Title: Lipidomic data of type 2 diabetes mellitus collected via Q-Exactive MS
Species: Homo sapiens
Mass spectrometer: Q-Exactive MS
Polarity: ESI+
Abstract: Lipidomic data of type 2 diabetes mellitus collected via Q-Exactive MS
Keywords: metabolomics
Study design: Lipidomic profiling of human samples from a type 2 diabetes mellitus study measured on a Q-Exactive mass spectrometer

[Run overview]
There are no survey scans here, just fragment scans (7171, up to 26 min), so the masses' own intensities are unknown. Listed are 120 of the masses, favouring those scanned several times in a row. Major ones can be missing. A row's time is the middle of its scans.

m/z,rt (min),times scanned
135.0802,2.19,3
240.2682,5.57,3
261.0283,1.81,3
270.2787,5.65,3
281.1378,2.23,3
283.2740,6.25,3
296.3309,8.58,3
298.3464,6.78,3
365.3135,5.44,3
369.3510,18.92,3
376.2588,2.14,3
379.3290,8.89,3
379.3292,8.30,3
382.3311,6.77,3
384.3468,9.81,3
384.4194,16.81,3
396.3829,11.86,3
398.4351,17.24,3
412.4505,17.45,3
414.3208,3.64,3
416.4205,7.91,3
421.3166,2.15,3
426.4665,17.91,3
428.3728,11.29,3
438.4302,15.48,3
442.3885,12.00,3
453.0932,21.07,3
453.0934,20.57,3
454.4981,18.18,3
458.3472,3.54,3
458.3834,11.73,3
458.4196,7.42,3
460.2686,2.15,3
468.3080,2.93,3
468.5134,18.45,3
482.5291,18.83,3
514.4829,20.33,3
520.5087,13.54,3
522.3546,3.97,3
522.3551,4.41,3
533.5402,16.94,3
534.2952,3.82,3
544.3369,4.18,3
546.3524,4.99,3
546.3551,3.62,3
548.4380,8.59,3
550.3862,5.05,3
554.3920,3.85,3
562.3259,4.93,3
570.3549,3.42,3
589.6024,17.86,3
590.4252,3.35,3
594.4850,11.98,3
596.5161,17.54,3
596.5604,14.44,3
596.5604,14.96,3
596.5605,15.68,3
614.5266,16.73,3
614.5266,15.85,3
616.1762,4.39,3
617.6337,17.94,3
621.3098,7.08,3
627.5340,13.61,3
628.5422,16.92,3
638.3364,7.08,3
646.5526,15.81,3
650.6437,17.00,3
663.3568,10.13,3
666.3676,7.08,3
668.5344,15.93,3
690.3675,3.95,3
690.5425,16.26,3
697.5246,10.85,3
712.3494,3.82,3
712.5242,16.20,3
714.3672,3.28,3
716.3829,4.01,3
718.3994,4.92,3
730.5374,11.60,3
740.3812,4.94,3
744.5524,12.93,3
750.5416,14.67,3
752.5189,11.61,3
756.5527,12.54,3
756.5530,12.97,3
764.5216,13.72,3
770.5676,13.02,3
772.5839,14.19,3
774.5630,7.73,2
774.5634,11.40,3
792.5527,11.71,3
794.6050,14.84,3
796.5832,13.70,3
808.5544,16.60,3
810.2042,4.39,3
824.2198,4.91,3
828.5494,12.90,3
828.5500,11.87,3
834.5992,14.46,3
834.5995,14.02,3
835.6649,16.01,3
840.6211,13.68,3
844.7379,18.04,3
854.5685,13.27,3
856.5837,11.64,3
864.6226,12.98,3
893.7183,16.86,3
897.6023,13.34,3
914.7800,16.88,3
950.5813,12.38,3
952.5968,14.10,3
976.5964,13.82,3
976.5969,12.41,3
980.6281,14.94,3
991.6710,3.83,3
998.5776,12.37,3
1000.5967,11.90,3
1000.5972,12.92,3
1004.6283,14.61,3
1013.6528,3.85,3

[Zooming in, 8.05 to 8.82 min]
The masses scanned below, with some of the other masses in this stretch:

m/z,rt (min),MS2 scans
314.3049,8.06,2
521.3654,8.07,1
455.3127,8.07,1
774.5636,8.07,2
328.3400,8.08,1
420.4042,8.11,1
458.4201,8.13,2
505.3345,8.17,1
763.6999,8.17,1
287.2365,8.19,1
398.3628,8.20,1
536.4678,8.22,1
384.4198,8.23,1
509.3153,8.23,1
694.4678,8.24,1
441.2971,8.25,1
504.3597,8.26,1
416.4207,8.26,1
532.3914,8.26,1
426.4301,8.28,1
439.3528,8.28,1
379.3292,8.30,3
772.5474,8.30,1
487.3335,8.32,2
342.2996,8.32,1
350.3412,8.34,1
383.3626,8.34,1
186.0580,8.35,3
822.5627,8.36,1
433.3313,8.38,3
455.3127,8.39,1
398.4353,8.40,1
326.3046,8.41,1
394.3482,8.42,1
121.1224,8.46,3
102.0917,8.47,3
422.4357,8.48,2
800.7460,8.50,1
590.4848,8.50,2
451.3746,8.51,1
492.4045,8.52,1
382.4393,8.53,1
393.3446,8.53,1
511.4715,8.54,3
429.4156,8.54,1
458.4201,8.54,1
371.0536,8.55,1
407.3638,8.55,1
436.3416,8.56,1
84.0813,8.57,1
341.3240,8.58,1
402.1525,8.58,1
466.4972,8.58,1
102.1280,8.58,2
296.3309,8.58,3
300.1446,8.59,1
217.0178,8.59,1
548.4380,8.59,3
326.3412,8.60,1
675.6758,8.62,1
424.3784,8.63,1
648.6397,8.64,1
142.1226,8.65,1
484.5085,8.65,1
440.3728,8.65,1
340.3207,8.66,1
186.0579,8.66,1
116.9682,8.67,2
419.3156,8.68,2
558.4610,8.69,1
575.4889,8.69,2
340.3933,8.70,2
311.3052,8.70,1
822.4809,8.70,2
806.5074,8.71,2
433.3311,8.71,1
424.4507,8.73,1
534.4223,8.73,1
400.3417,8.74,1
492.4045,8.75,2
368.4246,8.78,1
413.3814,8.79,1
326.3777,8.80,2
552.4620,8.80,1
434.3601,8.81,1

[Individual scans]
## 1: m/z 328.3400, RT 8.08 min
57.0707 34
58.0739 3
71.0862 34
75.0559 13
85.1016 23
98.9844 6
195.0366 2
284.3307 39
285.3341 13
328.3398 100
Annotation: Ion C20H43N2O+, likely [M+H]+ of C20H42N2O; structure open. What was isolated is the M+1 isotope of that ion. Estimated probability 0.90.

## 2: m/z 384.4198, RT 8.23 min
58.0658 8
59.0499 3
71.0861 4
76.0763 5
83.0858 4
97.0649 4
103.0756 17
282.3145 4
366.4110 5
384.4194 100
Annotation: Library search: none. No formula scored well. Neutral losses: H2O to 366.4110. Fragments with one fitting formula: 103.0756 C5H11O2+, 97.0649 C6H9O+, 83.0858 C6H11+, 76.0763 C3H10NO+, 71.0861 C5H11+.

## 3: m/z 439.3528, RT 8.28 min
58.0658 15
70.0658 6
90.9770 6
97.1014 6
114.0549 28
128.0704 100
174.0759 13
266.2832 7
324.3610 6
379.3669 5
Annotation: Fragments: 128.0704 C6H10NO2+, 114.0549 C5H8NO2+, 58.0658 C3H8N+. Tentative composition C25H47N2O4+. Estimated probability 0.53.

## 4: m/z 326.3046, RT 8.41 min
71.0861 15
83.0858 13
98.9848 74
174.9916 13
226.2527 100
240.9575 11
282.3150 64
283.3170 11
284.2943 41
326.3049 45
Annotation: Fragments: 226.2527 C15H32N+, 71.0861 C5H11+. Ion C20H40NO2+, likely [M+H]+ of C20H39NO2; structure open.

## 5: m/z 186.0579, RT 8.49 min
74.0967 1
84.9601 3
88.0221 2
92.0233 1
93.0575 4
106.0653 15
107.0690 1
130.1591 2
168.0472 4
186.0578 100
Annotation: Fragment formulas: 168.0472 C8H10NOS+, 106.0653 C7H8N+. Tentative composition C8H12NO2S+. Estimated probability 0.62.

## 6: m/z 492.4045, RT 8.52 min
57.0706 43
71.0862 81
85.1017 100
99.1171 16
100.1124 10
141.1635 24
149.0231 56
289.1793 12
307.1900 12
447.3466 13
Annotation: Assigned ions: 149.0231 C8H5O3+, 85.1017 C6H13+, 71.0862 C5H11+, 57.0706 C4H9+. Tentatively Diundecyl phthalate, CCCCCCCCCCCOC(=O)c1ccccc1C(=O)OCCCCCCCCCCC or a related isomer (C30H50O4, [M+NH4]+). Estimated probability 0.58.
Structure candidates for C30H50O4 [M+NH4]+, most likely first:
- Diundecyl phthalate, CCCCCCCCCCCOC(=O)c1ccccc1C(=O)OCCCCCCCCCCC: 0.09
- 1-O-decyl 2-O-dodecyl benzene-1,2-dicarboxylate, CCCCCCCCCCCCOC(=O)c1ccccc1C(=O)OCCCCCCCCCC: 0.04
- bis(9-methyldecyl) benzene-1,2-dicarboxylate, CC(C)CCCCCCCCOC(=O)c1ccccc1C(=O)OCCCCCCCCC(C)C: 0.03
- other: 0.84

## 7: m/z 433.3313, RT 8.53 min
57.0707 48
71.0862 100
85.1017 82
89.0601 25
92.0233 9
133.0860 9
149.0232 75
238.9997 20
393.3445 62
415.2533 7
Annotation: Ion C27H45O4+, likely [M+H]+ of C27H44O4; structure open. Estimated probability 0.88. Likely class: Benzene and substituted derivatives.
Structure candidates for C27H44O4 [M+H]+, most likely first:
- CC(C)CCCCCCCOC(=O)c1ccccc1C(=O)OCCCCCCC(C)C: 0.14
- 2-O-decyl 1-O-nonyl benzene-1,2-dicarboxylate, CCCCCCCCCCOC(=O)c1ccccc1C(=O)OCCCCCCCCC: 0.09
- other: 0.77

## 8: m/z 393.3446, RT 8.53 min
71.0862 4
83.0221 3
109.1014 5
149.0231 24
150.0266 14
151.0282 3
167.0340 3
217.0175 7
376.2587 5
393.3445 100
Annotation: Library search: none. No formula scored well. Fragments with one fitting formula: 149.0231 C8H5O3+, 109.1014 C8H13+.

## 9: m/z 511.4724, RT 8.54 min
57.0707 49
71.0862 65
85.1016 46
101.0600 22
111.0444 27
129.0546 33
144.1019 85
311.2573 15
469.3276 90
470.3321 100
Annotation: Ion formula C32H63O4+; adduct and structure open. Some main peaks are unassigned, so the spectrum may be mixed.

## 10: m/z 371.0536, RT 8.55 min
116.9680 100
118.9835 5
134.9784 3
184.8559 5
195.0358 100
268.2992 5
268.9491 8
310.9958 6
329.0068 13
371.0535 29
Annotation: Likely metal adduct ion. Estimated probability 0.78.

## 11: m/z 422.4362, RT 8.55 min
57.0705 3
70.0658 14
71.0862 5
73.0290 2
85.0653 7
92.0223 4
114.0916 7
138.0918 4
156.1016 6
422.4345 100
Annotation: Tentative composition C28H56NO+. Estimated probability 0.70.
Structure candidates for C28H57NO2 [M+H-H2O]+, most likely first:
- CCCCCCCCCCCCCCCCCCCCCCNCCCCCC(=O)O (in silico): 0.13
- 2-(docosylamino)-3-methylpentanoic acid, CCCCCCCCCCCCCCCCCCCCCCNC(C(=O)O)C(C)CC: 0.04
- other: 0.83

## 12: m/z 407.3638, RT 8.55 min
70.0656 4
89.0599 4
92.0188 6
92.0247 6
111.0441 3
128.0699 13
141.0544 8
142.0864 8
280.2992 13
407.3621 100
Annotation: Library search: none. No formula scored well. Fragments with one fitting formula: 142.0864 C7H12NO2+, 111.0441 C6H7O2+, 92.0247 C4H2N3+, 89.0599 C4H9O2+, 70.0656 C4H8N+.

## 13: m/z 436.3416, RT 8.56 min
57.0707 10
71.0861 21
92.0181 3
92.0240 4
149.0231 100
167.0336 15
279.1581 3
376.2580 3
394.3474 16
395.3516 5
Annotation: Ion C26H46NO4+, likely [M+NH4]+ of C26H42O4; structure open. Estimated probability 0.90. Likely class: Benzene and substituted derivatives.
Structure candidates for C26H42O4 [M+NH4]+, most likely first:
- Dinonyl phthalate, CCCCCCCCCOC(=O)c1ccccc1C(=O)OCCCCCCCCC: 0.11
- Octyl decyl phthalate, CCCCCCCCCCOC(=O)c1ccccc1C(=O)OCCCCCCCC: 0.05
- 1-O-heptyl 2-O-undecyl benzene-1,2-dicarboxylate, CCCCCCCCCCCOC(=O)c1ccccc1C(=O)OCCCCCCC: 0.04
- bis(2-ethylheptyl) benzene-1,2-dicarboxylate, CCCCCC(CC)COC(=O)c1ccccc1C(=O)OCC(CC)CCCCC: 0.03
- other: 0.77

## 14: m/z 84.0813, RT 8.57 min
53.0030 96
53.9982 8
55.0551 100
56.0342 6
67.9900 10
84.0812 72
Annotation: Tentative composition C5H10N+. Estimated probability 0.85.

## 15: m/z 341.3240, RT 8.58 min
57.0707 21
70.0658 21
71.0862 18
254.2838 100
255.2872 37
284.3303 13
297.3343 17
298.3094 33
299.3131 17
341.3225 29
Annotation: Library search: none. No formula scored well. Neutral losses: CO2 to 297.3343. Fragments with one fitting formula: 71.0862 C5H11+, 70.0658 C4H8N+.

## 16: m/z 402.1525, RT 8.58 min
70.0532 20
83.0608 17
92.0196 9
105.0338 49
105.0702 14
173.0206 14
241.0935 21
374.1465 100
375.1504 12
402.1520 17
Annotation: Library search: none. No formula scored well. Fragments with one fitting formula: 105.0702 C8H9+, 83.0608 C4H7N2+.

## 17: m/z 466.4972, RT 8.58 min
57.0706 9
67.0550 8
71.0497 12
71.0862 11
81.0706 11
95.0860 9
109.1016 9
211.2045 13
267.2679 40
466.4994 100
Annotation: Ion C31H64NO+, likely [M]+ of C31H64NO; structure open. Estimated probability 0.79.
Structure candidates for C31H64NO [M]+, most likely first:
- CCCCCCCCCCCCCC(=O)CCCC[N+](C)(C)CCCCCCCCCCC (in silico): 0.17
- other: 0.83

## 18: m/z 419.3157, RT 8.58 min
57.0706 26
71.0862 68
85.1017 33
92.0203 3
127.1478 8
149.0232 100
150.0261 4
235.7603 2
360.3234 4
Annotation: Ion C26H43O4+, likely [M+H]+ of C26H42O4; structure open. Estimated probability 0.99. Likely class: Benzene and substituted derivatives.

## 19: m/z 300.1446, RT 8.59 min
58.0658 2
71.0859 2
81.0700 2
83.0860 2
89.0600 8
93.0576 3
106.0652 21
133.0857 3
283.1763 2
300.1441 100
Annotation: Tentative composition C14H22NO6+. A better scan would help confirm this. Estimated probability 0.68.

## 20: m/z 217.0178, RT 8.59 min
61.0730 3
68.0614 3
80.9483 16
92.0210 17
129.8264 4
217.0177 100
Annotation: Likely inorganic or metal-containing ion. A better scan would help confirm this. Estimated probability 0.78.

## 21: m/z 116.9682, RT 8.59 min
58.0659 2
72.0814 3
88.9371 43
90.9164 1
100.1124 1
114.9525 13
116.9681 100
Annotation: Likely inorganic or metal-containing ion. Estimated probability 0.80.

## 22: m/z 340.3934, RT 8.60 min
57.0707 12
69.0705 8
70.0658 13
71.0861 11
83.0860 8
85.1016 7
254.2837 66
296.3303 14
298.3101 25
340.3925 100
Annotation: Tentative composition C23H50N+.

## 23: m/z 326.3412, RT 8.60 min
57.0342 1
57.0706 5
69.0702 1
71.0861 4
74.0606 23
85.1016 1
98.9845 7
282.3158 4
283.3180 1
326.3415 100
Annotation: Ion C21H44NO+, likely [M+H]+ of C21H43NO; structure open. Estimated probability 0.81.
Structure candidates for C21H43NO [M+H]+, most likely first:
- N-methyl-N-octadecylacetamide, CCCCCCCCCCCCCCCCCCN(C)C(C)=O: 0.06
- N-nonadecylacetamide, CCCCCCCCCCCCCCCCCCCNC(C)=O: 0.05
- other: 0.89

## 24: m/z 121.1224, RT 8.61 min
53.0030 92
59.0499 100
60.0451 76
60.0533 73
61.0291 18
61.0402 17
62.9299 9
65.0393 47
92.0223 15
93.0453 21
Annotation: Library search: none. No formula scored well.

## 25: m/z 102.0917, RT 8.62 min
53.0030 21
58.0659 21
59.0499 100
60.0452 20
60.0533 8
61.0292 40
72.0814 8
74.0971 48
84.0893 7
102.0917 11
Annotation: Tentative composition C5H12NO+. Estimated probability 0.90.

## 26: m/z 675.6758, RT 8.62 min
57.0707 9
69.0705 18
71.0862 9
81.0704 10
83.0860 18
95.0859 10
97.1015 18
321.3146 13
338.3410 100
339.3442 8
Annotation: Ion formula C44H87N2O2+; adduct and structure open.

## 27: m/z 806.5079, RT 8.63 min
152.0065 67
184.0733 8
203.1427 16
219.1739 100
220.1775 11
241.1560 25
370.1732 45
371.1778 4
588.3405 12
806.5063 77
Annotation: [M+Na]+ of C48H69N3O6; best candidate, uncertain: Irganox 3114, CC(C)(C)c1cc(Cn2c(=O)n(Cc3cc(C(C)(C)C)c(O)c(C(C)(C)C)c3)c(=O)n(Cc3cc(C(C)(C)C)c(O)c(C(C)(C)C)c3)c2=O)cc(C(C)(C)C)c1O. Estimated probability 0.69. Likely class: Benzene and substituted derivatives.
Structure candidates for C48H69N3O6 [M+Na]+, most likely first:
- Irganox 3114, CC(C)(C)c1cc(Cn2c(=O)n(Cc3cc(C(C)(C)C)c(O)c(C(C)(C)C)c3)c(=O)n(Cc3cc(C(C)(C)C)c(O)c(C(C)(C)C)c3)c2=O)cc(C(C)(C)C)c1O: 0.69
- other: 0.31

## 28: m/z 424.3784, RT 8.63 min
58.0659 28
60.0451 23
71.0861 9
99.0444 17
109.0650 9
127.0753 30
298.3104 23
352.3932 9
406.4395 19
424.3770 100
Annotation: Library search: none. No formula scored well. Fragments with one fitting formula: 127.0753 C7H11O2+, 109.0650 C7H9O+, 99.0444 C5H7O2+, 71.0861 C5H11+.

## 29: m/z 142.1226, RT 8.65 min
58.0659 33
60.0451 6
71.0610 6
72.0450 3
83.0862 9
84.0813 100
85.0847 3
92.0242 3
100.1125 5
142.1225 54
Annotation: Ion C8H16NO+, likely [M+H]+ of C8H15NO; structure open. Estimated probability 0.72.

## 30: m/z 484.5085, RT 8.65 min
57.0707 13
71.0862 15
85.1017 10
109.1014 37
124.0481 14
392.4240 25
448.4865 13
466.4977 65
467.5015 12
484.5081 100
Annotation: Ion C31H66NO2+, likely [M+H]+ of C31H65NO2; structure open. Estimated probability 0.89.

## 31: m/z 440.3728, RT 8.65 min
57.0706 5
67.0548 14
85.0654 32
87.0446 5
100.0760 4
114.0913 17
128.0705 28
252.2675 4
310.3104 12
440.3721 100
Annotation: Tentative composition C26H50NO4+. Estimated probability 0.53.

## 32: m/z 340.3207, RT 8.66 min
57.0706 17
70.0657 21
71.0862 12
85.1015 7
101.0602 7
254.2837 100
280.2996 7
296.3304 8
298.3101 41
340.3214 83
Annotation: Assigned product ions: 298.3101 C19H40NO+, 70.0657 C4H8N+. Ion formula C21H42NO2+; adduct and structure open.

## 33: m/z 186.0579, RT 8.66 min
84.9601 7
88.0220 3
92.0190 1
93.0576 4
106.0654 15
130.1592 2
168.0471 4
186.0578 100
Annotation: Tentative composition C8H12NO2S+. Estimated probability 0.62.

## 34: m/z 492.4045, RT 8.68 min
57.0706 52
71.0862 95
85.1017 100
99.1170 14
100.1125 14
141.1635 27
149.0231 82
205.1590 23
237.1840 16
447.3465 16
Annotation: Fragment formulas: 149.0231 C8H5O3+, 85.1017 C6H13+, 71.0862 C5H11+, 57.0706 C4H9+. Ion C30H54NO4+, likely [M+NH4]+ of C30H50O4; structure open. Estimated probability 0.75.
Structure candidates for C30H50O4 [M+NH4]+, most likely first:
- Diundecyl phthalate, CCCCCCCCCCCOC(=O)c1ccccc1C(=O)OCCCCCCCCCCC: 0.10
- other: 0.90

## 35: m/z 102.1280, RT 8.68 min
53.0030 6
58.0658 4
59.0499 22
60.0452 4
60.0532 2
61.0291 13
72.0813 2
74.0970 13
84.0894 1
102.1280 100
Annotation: Tentative composition C6H16N+.

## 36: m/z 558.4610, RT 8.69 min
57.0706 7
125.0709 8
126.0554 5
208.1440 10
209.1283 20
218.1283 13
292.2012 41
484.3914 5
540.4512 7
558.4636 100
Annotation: Tentative composition C34H60N3O3+. Estimated probability 0.51.

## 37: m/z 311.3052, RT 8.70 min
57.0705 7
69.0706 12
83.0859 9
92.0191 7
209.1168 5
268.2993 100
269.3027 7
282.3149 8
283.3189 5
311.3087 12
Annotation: Ion formula C19H39N2O+; adduct and structure open.

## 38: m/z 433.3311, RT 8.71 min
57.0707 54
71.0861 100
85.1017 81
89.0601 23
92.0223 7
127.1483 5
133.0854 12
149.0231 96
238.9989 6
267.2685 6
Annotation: Ion C27H45O4+, likely [M+H]+ of C27H44O4; structure open. Estimated probability 0.89. Likely class: Benzene and substituted derivatives.
Structure candidates for C27H44O4 [M+H]+, most likely first:
- CC(C)CCCCCCCOC(=O)c1ccccc1C(=O)OCCCCCCC(C)C: 0.14
- 2-O-decyl 1-O-nonyl benzene-1,2-dicarboxylate, CCCCCCCCCCOC(=O)c1ccccc1C(=O)OCCCCCCCCC: 0.09
- other: 0.77

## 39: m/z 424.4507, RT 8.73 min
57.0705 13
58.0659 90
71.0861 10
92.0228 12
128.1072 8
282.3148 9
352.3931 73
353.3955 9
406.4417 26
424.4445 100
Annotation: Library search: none. No formula scored well. Neutral losses: H2O to 406.4417. Fragments with one fitting formula: 128.1072 C7H14NO+, 71.0861 C5H11+.

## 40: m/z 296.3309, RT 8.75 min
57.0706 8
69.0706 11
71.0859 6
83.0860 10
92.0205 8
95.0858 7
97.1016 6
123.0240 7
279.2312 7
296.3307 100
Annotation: Fragment formulas: 83.0860 C6H11+, 69.0706 C5H9+, 57.0706 C4H9+. Ion C20H42N+, likely [M+H]+ of C20H41N; structure open. Estimated probability 0.81.

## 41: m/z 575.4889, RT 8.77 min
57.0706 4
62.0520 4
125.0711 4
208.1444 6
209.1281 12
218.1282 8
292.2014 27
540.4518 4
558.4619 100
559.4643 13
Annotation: Assigned product ions: 540.4518 C34H58N3O2+, 209.1281 C11H17N2O2+, 208.1444 C11H18N3O+. Ion C34H63N4O3+, likely [M+NH4]+ of C34H59N3O3; structure open.

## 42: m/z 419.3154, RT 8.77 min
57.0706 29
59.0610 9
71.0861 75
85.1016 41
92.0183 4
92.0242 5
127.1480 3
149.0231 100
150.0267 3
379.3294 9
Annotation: Fragment formulas: 149.0231 C8H5O3+, 85.1016 C6H13+, 71.0861 C5H11+. Ion C26H43O4+, likely [M+H]+ of C26H42O4; structure open. Estimated probability 0.97. Likely class: Benzene and substituted derivatives.

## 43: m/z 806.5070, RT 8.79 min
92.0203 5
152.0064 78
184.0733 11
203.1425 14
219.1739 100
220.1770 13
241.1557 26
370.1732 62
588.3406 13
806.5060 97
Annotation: [M+Na]+ of C48H69N3O6; best candidate, uncertain: Irganox 3114, CC(C)(C)c1cc(Cn2c(=O)n(Cc3cc(C(C)(C)C)c(O)c(C(C)(C)C)c3)c(=O)n(Cc3cc(C(C)(C)C)c(O)c(C(C)(C)C)c3)c2=O)cc(C(C)(C)C)c1O. Estimated probability 0.69. Likely class: Benzene and substituted derivatives.
Structure candidates for C48H69N3O6 [M+Na]+, most likely first:
- Irganox 3114, CC(C)(C)c1cc(Cn2c(=O)n(Cc3cc(C(C)(C)C)c(O)c(C(C)(C)C)c3)c(=O)n(Cc3cc(C(C)(C)C)c(O)c(C(C)(C)C)c3)c2=O)cc(C(C)(C)C)c1O: 0.69
- other: 0.31

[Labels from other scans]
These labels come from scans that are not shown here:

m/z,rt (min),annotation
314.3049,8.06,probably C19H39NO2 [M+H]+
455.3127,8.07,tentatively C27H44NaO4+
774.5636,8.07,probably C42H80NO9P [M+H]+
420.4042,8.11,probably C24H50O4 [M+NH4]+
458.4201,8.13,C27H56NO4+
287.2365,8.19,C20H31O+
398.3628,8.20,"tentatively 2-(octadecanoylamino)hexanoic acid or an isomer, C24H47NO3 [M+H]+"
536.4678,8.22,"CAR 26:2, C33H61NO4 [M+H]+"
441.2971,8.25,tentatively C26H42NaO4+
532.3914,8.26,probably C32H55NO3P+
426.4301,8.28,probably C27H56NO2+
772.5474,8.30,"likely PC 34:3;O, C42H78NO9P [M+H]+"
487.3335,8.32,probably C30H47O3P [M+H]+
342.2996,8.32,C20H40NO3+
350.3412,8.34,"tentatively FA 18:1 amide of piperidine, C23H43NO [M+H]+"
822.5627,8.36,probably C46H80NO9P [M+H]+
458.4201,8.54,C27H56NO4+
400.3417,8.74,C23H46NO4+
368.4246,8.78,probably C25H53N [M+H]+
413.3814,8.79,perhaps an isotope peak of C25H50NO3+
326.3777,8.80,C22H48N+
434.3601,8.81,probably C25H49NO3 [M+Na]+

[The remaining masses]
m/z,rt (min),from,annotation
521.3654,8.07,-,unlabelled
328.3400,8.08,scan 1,perhaps an isotope peak of C20H43N2O+
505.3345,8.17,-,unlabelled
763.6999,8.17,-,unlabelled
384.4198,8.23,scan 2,unlabelled
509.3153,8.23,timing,probably [M+Na]+ of the molecule that gives 487.3335 (C30H47O3P)
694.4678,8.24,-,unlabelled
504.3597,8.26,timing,probably [M+NH4]+ of the molecule that gives 487.3335 (C30H47O3P)
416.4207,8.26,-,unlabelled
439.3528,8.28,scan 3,tentatively C25H47N2O4+
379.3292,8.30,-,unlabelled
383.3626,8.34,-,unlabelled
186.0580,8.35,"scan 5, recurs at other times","tentatively C8H12NO2S+ (perhaps background, or a peak's tail)"
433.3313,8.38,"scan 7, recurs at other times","probably C27H44O4 [M+H]+ (perhaps background, or a peak's tail)"
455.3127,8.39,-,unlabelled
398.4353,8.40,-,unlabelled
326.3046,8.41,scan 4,probably C20H39NO2 [M+H]+
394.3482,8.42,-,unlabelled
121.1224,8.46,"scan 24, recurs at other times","unlabelled (perhaps background, or a peak's tail)"
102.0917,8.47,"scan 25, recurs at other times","tentatively C5H12NO+ (perhaps background, or a peak's tail)"
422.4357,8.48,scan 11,tentatively C28H56NO+
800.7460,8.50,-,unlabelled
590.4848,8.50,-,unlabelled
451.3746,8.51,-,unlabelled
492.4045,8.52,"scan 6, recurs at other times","tentatively Diundecyl phthalate or an isomer, C30H50O4 [M+NH4]+, usually a lab contaminant (perhaps background, or a peak's tail)"
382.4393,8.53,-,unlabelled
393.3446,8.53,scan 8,unlabelled
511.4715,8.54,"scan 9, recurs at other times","probably C32H63O4+ (the spectrum may be mixed) (perhaps background, or a peak's tail)"
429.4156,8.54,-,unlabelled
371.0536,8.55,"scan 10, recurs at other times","probably a metal adduct ion (perhaps background, or a peak's tail)"
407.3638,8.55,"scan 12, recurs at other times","unlabelled (perhaps background, or a peak's tail)"
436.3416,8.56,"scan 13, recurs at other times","probably C26H42O4 [M+NH4]+ (perhaps background, or a peak's tail)"
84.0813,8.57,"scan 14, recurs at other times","tentatively C5H10N+ (perhaps background, or a peak's tail)"
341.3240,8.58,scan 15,unlabelled
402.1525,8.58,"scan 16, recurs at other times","unlabelled (perhaps background, or a peak's tail)"
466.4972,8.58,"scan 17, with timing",probably [M+H-H2O]+ of the molecule that gives 484.5085 (C31H65NO2)
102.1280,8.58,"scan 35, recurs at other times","tentatively C6H16N+ (perhaps background, or a peak's tail)"
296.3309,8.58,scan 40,probably C20H41N [M+H]+
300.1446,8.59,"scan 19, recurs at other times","tentatively C14H22NO6+ (perhaps background, or a peak's tail)"
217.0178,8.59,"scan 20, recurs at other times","probably an inorganic or metal-containing ion (perhaps background, or a peak's tail)"
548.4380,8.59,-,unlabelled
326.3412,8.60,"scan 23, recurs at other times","probably C21H43NO [M+H]+ (perhaps background, or a peak's tail)"
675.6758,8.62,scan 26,probably C44H87N2O2+
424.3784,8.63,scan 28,unlabelled
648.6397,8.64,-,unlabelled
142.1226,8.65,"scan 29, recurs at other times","probably C8H15NO [M+H]+ (perhaps background, or a peak's tail)"
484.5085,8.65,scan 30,probably C31H65NO2 [M+H]+
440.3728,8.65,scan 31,tentatively C26H50NO4+
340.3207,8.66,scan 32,probably C21H42NO2+
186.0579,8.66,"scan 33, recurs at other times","tentatively C8H12NO2S+ (perhaps background, or a peak's tail)"
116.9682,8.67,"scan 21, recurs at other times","probably an inorganic or metal-containing ion (perhaps background, or a peak's tail)"
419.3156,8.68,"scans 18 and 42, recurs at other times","probably C26H42O4 [M+H]+ (perhaps background, or a peak's tail)"
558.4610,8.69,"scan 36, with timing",probably [M+H]+ of the molecule that gives 575.4889 (C34H59N3O3)
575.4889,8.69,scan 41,probably C34H59N3O3 [M+NH4]+
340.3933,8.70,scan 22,tentatively C23H50N+
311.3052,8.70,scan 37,probably C19H39N2O+
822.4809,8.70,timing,"probably [M+K]+ of the molecule that gives 806.5074 (tentatively Irganox 3114), usually a lab contaminant"
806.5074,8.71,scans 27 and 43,"tentatively Irganox 3114, C48H69N3O6 [M+Na]+, usually a lab contaminant"
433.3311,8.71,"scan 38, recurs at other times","probably C27H44O4 [M+H]+ (perhaps background, or a peak's tail)"
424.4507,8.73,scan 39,unlabelled
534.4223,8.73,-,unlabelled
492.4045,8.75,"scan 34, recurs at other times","probably C30H50O4 [M+NH4]+ (perhaps background, or a peak's tail)"
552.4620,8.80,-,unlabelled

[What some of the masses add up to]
- At 8.32 min, 3 masses probably come from one molecule, C30H47O3P: 487.3335 [M+H]+, 509.3153 [M+Na]+ and 504.3597 [M+NH4]+.
- At 8.65 min, 2 masses probably come from one molecule, C31H65NO2: 484.5085 [M+H]+ and 466.4972 [M+H-H2O]+.
- At 8.69 min, 2 masses probably come from one molecule, C34H59N3O3: 575.4889 [M+NH4]+ and 558.4610 [M+H]+.
- At 8.71 min, 2 masses probably come from one molecule, tentatively Irganox 3114 (C48H69N3O6), usually a lab contaminant: 806.5074 [M+Na]+ and 822.4809 [M+K]+.